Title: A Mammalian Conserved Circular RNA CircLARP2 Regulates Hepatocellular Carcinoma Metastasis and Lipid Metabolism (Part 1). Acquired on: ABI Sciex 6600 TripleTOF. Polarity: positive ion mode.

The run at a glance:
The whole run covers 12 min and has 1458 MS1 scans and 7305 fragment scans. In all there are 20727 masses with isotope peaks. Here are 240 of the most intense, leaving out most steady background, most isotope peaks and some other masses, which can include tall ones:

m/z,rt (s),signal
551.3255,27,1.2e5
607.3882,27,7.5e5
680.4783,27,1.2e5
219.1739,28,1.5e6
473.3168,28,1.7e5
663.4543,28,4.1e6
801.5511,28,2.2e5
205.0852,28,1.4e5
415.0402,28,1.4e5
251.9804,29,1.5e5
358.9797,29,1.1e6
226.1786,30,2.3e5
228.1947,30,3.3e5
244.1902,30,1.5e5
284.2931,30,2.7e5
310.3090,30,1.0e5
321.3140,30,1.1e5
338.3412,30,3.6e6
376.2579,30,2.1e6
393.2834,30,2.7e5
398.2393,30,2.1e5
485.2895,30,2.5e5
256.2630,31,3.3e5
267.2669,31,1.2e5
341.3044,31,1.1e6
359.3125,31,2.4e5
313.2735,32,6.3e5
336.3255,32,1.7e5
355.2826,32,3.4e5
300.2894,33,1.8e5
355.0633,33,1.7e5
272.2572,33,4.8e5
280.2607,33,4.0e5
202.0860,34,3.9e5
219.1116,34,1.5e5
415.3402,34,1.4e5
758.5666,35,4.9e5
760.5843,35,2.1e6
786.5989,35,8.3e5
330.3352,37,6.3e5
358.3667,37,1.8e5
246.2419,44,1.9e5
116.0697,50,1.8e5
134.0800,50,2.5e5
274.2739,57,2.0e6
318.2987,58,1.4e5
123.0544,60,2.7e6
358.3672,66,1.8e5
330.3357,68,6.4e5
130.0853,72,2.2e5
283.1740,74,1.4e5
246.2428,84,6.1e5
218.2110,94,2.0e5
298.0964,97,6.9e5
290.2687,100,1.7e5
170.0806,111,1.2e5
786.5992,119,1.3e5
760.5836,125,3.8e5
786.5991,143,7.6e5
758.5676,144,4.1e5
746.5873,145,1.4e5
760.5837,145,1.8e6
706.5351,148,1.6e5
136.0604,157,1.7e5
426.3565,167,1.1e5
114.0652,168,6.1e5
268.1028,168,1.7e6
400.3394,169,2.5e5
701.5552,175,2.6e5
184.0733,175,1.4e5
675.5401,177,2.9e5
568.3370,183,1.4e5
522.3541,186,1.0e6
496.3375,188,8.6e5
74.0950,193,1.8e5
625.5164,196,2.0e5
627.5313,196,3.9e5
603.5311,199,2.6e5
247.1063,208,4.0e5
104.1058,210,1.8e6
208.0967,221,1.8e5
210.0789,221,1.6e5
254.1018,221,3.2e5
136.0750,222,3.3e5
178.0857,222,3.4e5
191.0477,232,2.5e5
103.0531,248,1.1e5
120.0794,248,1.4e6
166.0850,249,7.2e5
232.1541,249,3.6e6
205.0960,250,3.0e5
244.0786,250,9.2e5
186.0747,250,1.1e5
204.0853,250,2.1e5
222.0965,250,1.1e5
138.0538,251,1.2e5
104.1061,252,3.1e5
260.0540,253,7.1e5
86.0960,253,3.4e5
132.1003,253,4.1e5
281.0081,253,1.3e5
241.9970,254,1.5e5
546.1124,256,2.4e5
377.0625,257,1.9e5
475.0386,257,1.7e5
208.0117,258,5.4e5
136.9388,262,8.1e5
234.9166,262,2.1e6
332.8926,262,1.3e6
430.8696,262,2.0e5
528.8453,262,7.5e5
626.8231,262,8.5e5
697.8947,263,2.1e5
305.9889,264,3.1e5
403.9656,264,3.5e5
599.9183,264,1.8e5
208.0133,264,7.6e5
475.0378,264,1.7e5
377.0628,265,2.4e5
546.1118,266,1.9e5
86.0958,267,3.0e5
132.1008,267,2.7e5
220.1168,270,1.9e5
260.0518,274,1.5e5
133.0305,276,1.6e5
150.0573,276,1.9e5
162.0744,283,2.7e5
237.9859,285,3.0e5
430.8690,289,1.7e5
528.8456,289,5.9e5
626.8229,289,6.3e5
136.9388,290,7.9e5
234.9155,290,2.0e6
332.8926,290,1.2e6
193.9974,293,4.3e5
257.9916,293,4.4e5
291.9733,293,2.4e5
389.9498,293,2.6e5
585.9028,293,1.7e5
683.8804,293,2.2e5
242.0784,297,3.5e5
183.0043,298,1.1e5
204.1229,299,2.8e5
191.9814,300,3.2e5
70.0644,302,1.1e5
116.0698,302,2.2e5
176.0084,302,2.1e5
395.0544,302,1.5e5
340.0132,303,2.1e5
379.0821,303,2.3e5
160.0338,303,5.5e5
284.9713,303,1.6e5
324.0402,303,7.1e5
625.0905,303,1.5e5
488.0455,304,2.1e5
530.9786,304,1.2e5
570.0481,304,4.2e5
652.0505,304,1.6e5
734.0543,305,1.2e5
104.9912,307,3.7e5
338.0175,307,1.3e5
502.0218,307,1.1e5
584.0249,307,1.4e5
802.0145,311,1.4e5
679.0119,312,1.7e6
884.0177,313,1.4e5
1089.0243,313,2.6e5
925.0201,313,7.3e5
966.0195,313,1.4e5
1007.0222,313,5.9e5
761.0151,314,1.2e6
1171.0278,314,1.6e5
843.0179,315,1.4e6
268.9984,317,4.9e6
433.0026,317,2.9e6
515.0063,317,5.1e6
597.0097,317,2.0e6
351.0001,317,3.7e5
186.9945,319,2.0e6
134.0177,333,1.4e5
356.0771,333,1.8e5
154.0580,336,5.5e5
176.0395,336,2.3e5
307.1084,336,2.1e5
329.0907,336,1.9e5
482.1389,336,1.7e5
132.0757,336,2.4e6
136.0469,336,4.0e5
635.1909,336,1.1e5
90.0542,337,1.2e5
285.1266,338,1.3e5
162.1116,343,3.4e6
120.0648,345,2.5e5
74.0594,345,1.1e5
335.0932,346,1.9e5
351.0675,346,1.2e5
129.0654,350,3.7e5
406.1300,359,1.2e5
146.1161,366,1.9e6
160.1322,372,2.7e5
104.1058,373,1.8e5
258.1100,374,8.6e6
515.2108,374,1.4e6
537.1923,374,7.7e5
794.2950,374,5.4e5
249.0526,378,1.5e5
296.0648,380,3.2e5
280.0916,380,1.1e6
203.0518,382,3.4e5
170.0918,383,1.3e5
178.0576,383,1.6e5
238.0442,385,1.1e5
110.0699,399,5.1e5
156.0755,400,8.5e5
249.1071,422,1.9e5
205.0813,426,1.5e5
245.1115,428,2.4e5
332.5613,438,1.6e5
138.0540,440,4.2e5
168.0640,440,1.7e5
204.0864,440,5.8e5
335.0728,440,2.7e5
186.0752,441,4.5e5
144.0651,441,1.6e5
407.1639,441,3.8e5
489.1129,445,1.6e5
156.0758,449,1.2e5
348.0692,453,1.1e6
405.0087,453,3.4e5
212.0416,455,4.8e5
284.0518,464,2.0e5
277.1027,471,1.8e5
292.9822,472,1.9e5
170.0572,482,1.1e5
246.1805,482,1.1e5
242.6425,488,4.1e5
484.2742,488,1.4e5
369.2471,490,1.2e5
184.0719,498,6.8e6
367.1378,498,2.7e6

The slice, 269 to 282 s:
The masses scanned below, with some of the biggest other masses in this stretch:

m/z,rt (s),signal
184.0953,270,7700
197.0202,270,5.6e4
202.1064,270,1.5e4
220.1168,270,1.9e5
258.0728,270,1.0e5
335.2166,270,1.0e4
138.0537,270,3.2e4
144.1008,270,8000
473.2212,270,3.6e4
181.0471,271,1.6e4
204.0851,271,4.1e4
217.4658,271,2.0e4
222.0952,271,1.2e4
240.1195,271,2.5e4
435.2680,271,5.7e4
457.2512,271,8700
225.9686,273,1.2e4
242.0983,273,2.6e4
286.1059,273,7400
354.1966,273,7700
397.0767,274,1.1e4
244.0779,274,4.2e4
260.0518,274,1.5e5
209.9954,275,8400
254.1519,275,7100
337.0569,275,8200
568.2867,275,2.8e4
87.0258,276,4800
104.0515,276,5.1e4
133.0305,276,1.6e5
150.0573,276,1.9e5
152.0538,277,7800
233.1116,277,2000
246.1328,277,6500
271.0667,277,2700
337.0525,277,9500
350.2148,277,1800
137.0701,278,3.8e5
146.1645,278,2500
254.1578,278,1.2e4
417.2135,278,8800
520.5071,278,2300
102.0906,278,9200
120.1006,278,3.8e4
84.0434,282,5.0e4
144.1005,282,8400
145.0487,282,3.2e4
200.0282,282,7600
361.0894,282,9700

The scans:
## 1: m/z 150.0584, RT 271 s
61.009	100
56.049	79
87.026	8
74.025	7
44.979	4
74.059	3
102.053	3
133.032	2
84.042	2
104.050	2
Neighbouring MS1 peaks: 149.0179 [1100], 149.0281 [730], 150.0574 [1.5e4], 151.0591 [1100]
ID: Neutral formula C5H11NO2S ([M+H]+); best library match Methionine, SMILES CSCCC(N)C(=O)O.
Assigned peaks:
- 56.049 C3H6N+ (loss of C2H6O2S)
- 61.009 C2H5S+ (loss of C3H7NO2)
- 74.059 C3H8NO+ (loss of C2H4OS)
- 87.026 C4H7S+ (loss of CH5NO2)
- 133.032 C5H9O2S+ (loss of NH3)

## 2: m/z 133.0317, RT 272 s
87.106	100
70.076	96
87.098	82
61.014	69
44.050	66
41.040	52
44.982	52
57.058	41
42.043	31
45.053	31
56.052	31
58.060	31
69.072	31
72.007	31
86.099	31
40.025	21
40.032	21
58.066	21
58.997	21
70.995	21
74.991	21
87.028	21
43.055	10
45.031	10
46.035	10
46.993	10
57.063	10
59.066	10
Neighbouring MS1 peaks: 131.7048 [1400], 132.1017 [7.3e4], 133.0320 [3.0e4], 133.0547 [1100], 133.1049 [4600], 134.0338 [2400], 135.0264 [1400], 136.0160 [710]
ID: Composition C5H9O2S+; not identified further. This scan alone may not settle the call. Much of the strong signal is not assigned to this ion.

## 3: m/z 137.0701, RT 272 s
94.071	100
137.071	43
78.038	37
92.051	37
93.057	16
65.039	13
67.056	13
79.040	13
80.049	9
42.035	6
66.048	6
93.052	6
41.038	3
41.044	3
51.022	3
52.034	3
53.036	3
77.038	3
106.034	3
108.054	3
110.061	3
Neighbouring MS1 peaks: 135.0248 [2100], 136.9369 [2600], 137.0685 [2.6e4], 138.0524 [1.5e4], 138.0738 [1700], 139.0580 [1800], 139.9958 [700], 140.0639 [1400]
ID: Composition C7H9N2O+; not identified further. Much of the strong signal is not assigned to this ion.

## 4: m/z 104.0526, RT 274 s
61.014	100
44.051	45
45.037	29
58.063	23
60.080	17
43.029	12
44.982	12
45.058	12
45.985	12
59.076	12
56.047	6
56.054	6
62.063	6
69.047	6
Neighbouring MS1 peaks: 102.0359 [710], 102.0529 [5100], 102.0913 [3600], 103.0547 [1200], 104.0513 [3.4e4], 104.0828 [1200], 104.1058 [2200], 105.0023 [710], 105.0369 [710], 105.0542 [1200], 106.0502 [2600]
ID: Tentative composition C4H10NS+. This spectrum alone may not be enough to confirm it. Much of the strong signal is not assigned to this ion.

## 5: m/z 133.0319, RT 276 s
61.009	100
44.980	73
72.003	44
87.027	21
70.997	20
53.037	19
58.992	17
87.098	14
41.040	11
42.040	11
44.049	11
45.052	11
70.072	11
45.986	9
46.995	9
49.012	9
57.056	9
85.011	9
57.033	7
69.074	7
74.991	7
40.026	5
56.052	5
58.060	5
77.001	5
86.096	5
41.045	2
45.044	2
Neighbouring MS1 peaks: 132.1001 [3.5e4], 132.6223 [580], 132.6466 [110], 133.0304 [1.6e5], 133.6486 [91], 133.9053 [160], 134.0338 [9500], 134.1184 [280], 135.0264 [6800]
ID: C5H9O2S+; most likely C5H8O2S as [M+H]+. No structure assigned. (p = 0.89).
Assigned peaks:
- 44.980 CHS+ (loss of C4H8O2)
- 46.995 CH3S+ (loss of C4H6O2)
- 53.037 C4H5+ (loss of CH4O2S)
- 57.033 C3H5O+ (loss of C2H4OS)
- 61.009 C2H5S+ (loss of C3H4O2)
- 74.991 C2H3OS+ (loss of C3H6O)
- 85.011 C4H5S+ (loss of CH4O2)
- 87.027 C4H7S+ (loss of CH2O2)

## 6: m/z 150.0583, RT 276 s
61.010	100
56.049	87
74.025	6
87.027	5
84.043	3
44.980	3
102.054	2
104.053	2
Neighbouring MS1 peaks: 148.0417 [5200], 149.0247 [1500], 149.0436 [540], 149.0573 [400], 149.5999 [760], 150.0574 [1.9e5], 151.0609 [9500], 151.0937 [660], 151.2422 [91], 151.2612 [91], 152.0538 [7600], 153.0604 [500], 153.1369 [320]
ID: Putatively Methionine (C5H11NO2S, [M+H]+): CSCCC(N)C(=O)O Stereochemistry is not determined.
Assigned peaks:
- 44.980 CHS+
- 56.049 C3H6N+ (loss of C2H6O2S)
- 61.010 C2H5S+ (loss of C3H7NO2)
- 84.043 C4H6NO+
- 87.027 C4H7S+ (loss of CH5NO2)
- 102.054 C4H8NO2+ (loss of CH4S)
- 104.053 C4H10NS+ (loss of CH2O2)

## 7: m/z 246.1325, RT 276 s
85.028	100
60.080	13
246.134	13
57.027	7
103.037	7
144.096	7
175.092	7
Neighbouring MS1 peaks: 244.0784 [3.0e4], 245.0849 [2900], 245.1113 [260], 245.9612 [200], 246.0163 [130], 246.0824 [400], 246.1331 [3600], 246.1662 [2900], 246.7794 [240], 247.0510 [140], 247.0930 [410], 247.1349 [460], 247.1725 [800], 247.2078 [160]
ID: Ranked ion formulas (unconfirmed): C11H20NO5+, score 0.63. Under C11H20NO5+: peaks explained: 103.037 C4H7O3+, 85.028 C4H5O2+, 60.080 C3H10N+. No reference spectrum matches. The spectrum may be mixed.

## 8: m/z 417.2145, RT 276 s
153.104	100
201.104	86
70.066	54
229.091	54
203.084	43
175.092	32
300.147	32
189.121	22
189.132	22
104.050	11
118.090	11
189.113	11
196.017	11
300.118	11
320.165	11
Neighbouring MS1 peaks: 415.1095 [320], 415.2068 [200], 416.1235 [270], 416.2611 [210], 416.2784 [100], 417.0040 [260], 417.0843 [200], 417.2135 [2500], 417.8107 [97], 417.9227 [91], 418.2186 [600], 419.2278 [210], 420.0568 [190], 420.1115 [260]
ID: By mass alone: 104.050 C7H6N+, 70.066 C4H8N+. Often a marker: 70.066 (proline immonium); isomers are possible. No formula scored well. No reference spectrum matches.

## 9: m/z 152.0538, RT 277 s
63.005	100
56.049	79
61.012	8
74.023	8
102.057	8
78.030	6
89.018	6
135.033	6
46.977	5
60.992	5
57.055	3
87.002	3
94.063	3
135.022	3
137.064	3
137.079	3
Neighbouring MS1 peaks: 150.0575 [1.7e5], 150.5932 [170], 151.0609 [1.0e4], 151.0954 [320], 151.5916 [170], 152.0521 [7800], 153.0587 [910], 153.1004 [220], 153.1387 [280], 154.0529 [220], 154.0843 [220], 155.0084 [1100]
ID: By mass alone: 74.023 C2H4NO2+. No formula scored well. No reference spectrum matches.

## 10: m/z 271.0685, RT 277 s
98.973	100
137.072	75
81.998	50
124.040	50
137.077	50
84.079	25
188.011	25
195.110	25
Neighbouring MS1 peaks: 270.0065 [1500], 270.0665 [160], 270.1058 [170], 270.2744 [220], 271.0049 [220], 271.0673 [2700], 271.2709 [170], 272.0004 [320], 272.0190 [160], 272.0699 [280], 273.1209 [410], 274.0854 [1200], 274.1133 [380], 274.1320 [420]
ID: Tentative composition C9H16KN2O5+. This ion alone may not settle the call. Much of the strong signal is not assigned to this ion.

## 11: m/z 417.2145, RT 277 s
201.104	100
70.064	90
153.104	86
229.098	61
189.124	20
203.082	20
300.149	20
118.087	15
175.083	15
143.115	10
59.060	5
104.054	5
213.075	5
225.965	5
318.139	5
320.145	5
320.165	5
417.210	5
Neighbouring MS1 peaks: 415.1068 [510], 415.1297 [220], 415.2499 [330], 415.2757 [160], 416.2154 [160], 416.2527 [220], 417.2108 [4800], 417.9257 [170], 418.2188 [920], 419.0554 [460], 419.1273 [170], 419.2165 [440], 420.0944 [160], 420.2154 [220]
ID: By mass alone: 118.087 C5H12NO2+, 59.060 C2H7N2+. No formula scored well. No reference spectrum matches.

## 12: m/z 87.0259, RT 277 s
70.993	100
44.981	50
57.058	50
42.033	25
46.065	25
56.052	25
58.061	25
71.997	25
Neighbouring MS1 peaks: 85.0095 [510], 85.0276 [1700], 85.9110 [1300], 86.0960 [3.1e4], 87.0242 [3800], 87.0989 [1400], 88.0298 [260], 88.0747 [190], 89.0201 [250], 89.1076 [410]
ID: Comes out with scan 5, which has this ion among its fragments, so it may be a piece formed before the scan. Going by this scan only: Tentative composition C4H7S+. Possibly formed in the source. Much of the strong signal is not assigned to this ion.

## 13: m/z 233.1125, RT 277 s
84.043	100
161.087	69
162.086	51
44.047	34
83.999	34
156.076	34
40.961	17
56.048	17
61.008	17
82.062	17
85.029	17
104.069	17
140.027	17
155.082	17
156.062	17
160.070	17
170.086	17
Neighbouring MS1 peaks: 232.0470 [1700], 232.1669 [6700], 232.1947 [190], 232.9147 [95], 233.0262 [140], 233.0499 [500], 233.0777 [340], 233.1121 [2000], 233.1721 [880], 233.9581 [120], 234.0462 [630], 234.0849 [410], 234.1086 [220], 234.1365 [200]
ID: Tentative composition C9H17N2O5+. Much of the strong signal is not assigned to this ion. The spectrum may be mixed.

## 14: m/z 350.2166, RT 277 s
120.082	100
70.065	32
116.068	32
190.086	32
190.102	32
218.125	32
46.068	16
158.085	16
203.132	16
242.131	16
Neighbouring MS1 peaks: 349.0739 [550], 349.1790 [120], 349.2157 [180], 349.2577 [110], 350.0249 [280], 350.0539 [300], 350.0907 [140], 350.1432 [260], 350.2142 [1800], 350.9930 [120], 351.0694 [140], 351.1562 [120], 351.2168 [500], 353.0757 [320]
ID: By mass alone: 120.082 C8H10N+, 70.065 C4H8N+. Often a marker: 120.082 (phenylalanine immonium), 70.065 (proline immonium); isomers are possible. No formula scored well. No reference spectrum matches.

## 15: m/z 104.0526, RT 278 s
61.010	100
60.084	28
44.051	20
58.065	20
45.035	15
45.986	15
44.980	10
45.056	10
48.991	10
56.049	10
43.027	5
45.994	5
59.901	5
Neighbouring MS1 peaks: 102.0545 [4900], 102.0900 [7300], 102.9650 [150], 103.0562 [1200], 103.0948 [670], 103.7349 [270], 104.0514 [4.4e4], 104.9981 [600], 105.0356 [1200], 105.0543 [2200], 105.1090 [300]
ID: Tentative composition C4H10NS+. This spectrum alone may not be enough to confirm it. (p = 0.79).
Assigned peaks:
- 44.980 CHS+ (loss of C3H9N)
- 56.049 C3H6N+ (loss of CH4S)
- 58.065 C3H8N+ (loss of CH2S)
- 61.010 C2H5S+ (loss of C2H5N)
Structure candidates for C4H9NS [M+H]+, most likely first:
- CSCCC=N (in silico): 11%
- 1-(methylsulfanylmethyl)aziridine, CSCN1CC1: 5%
- N-(methylsulfanylmethyl)ethenamine, C=CNCSC: 5%
- none of these: 79%

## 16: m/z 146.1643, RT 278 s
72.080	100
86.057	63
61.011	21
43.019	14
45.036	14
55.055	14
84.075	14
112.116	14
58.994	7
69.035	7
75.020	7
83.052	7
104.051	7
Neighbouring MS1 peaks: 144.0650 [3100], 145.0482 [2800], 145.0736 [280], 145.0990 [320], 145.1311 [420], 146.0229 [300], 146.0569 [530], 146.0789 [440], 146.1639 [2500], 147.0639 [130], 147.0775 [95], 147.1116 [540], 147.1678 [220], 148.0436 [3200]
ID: C7H20N3+; most likely C7H19N3 as [M+H]+. No structure assigned. Much of the strong signal is not assigned to this ion.

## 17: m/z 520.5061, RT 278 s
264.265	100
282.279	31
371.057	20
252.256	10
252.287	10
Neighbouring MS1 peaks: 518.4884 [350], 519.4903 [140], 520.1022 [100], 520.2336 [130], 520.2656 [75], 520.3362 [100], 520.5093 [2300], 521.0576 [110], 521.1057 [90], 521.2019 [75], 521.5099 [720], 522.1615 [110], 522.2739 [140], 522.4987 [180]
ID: Tentative composition C34H66NO2+. Much of the strong signal is not assigned to this ion.

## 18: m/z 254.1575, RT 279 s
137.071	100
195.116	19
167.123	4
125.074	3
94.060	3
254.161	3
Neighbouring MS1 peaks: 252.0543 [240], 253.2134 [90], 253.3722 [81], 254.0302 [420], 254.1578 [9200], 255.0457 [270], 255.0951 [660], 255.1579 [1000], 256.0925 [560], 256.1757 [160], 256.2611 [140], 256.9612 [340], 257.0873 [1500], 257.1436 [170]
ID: Tentative composition C10H24NO6+. This spectrum alone may not be enough to confirm it. Much of the strong signal is not assigned to this ion.

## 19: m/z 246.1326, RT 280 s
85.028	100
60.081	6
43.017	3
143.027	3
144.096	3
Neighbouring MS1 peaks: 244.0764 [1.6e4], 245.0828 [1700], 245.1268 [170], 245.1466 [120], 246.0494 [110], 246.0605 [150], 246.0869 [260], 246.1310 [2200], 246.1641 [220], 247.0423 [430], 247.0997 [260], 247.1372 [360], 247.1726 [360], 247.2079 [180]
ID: Fragments are those of a acylcarnitine. Mass fits CAR 4:1;O, C11H19NO5, as [M+H]+. Only the carbons, unsaturation and extra oxygens of the chain are known.
Assigned peaks:
- 60.081 C3H10N+
- 85.028 C4H5O2+

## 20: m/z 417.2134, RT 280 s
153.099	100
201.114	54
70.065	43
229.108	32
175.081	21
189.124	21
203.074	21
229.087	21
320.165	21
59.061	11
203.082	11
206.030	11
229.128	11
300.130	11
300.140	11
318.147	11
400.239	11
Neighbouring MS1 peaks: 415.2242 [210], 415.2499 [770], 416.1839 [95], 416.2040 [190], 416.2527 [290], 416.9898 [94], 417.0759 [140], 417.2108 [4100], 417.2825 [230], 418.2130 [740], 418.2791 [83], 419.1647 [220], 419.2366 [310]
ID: By mass alone: 70.065 C4H8N+, 59.061 C2H7N2+. Often a marker: 70.065 (proline immonium); isomers are possible. Ranked ion formulas (unconfirmed): C21H29N4O5+, score 0.11. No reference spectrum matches.

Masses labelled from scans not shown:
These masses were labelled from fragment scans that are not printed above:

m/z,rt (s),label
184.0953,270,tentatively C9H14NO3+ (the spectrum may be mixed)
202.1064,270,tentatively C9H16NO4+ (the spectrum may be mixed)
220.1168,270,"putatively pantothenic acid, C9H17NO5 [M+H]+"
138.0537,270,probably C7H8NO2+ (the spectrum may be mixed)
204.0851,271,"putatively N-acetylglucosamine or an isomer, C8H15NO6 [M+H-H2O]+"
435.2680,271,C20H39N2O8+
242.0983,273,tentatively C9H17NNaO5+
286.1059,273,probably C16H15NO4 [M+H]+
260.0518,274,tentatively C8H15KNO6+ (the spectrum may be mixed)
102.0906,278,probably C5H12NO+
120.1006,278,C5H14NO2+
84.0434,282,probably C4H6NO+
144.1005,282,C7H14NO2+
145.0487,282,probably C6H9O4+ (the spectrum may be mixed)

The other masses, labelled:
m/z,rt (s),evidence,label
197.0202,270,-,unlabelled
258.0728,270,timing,probably [M+K]+ of the molecule that gives 220.1168 (putatively pantothenic acid)
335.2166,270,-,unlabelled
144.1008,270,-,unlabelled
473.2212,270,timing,probably [M+K]+ of the molecule that gives 435.2680 (C20H38N2O8)
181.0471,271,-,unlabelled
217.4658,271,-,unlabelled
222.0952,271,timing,probably [M+H]+ of the molecule that gives 204.0851 (putatively N-acetylglucosamine or an isomer)
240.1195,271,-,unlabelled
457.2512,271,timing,probably [M+Na]+ of the molecule that gives 435.2680 (C20H38N2O8)
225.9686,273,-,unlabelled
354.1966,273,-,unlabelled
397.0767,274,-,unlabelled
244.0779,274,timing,probably [M+Na]+ of the molecule that gives 260.0518 (tentatively C8H15NO6)
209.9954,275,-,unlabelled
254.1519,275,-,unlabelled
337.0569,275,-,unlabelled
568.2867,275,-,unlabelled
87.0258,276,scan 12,tentatively C4H7S+ (the spectrum may be mixed)
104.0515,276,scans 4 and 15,tentatively C4H10NS+ (the spectrum may be mixed)
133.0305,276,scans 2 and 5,probably C5H8O2S [M+H]+
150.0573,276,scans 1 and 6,"putatively Methionine, C5H11NO2S [M+H]+"
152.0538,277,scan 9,unlabelled
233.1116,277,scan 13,tentatively C9H17N2O5+ (the spectrum may be mixed)
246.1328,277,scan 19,"CAR 4:1;O, C11H19NO5 [M+H]+"
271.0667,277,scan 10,tentatively C9H16KN2O5+ (the spectrum may be mixed)
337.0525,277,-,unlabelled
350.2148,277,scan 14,unlabelled
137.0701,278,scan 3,probably C7H9N2O+ (the spectrum may be mixed)
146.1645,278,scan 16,probably C7H19N3 [M+H]+ (the spectrum may be mixed)
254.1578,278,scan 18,tentatively C10H24NO6+ (the spectrum may be mixed)
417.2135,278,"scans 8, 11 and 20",unlabelled
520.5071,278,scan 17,tentatively C34H66NO2+ (the spectrum may be mixed)
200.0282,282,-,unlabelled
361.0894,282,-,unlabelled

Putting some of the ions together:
- At 270 s, 2 masses probably come from one molecule, putatively pantothenic acid (C9H17NO5): 220.1168 [M+H]+ and 258.0728 [M+K]+.
- At 271 s, 2 masses probably come from one molecule, putatively N-acetylglucosamine or an isomer (C8H15NO6): 204.0851 [M+H-H2O]+ and 222.0952 [M+H]+.
- At 271 s, 3 masses probably come from one molecule, C20H38N2O8: 435.2680 [M+H]+, 457.2512 [M+Na]+ and 473.2212 [M+K]+.
- At 274 s, 2 masses probably come from one molecule, C8H15NO6: 260.0518 [M+K]+ and 244.0779 [M+Na]+.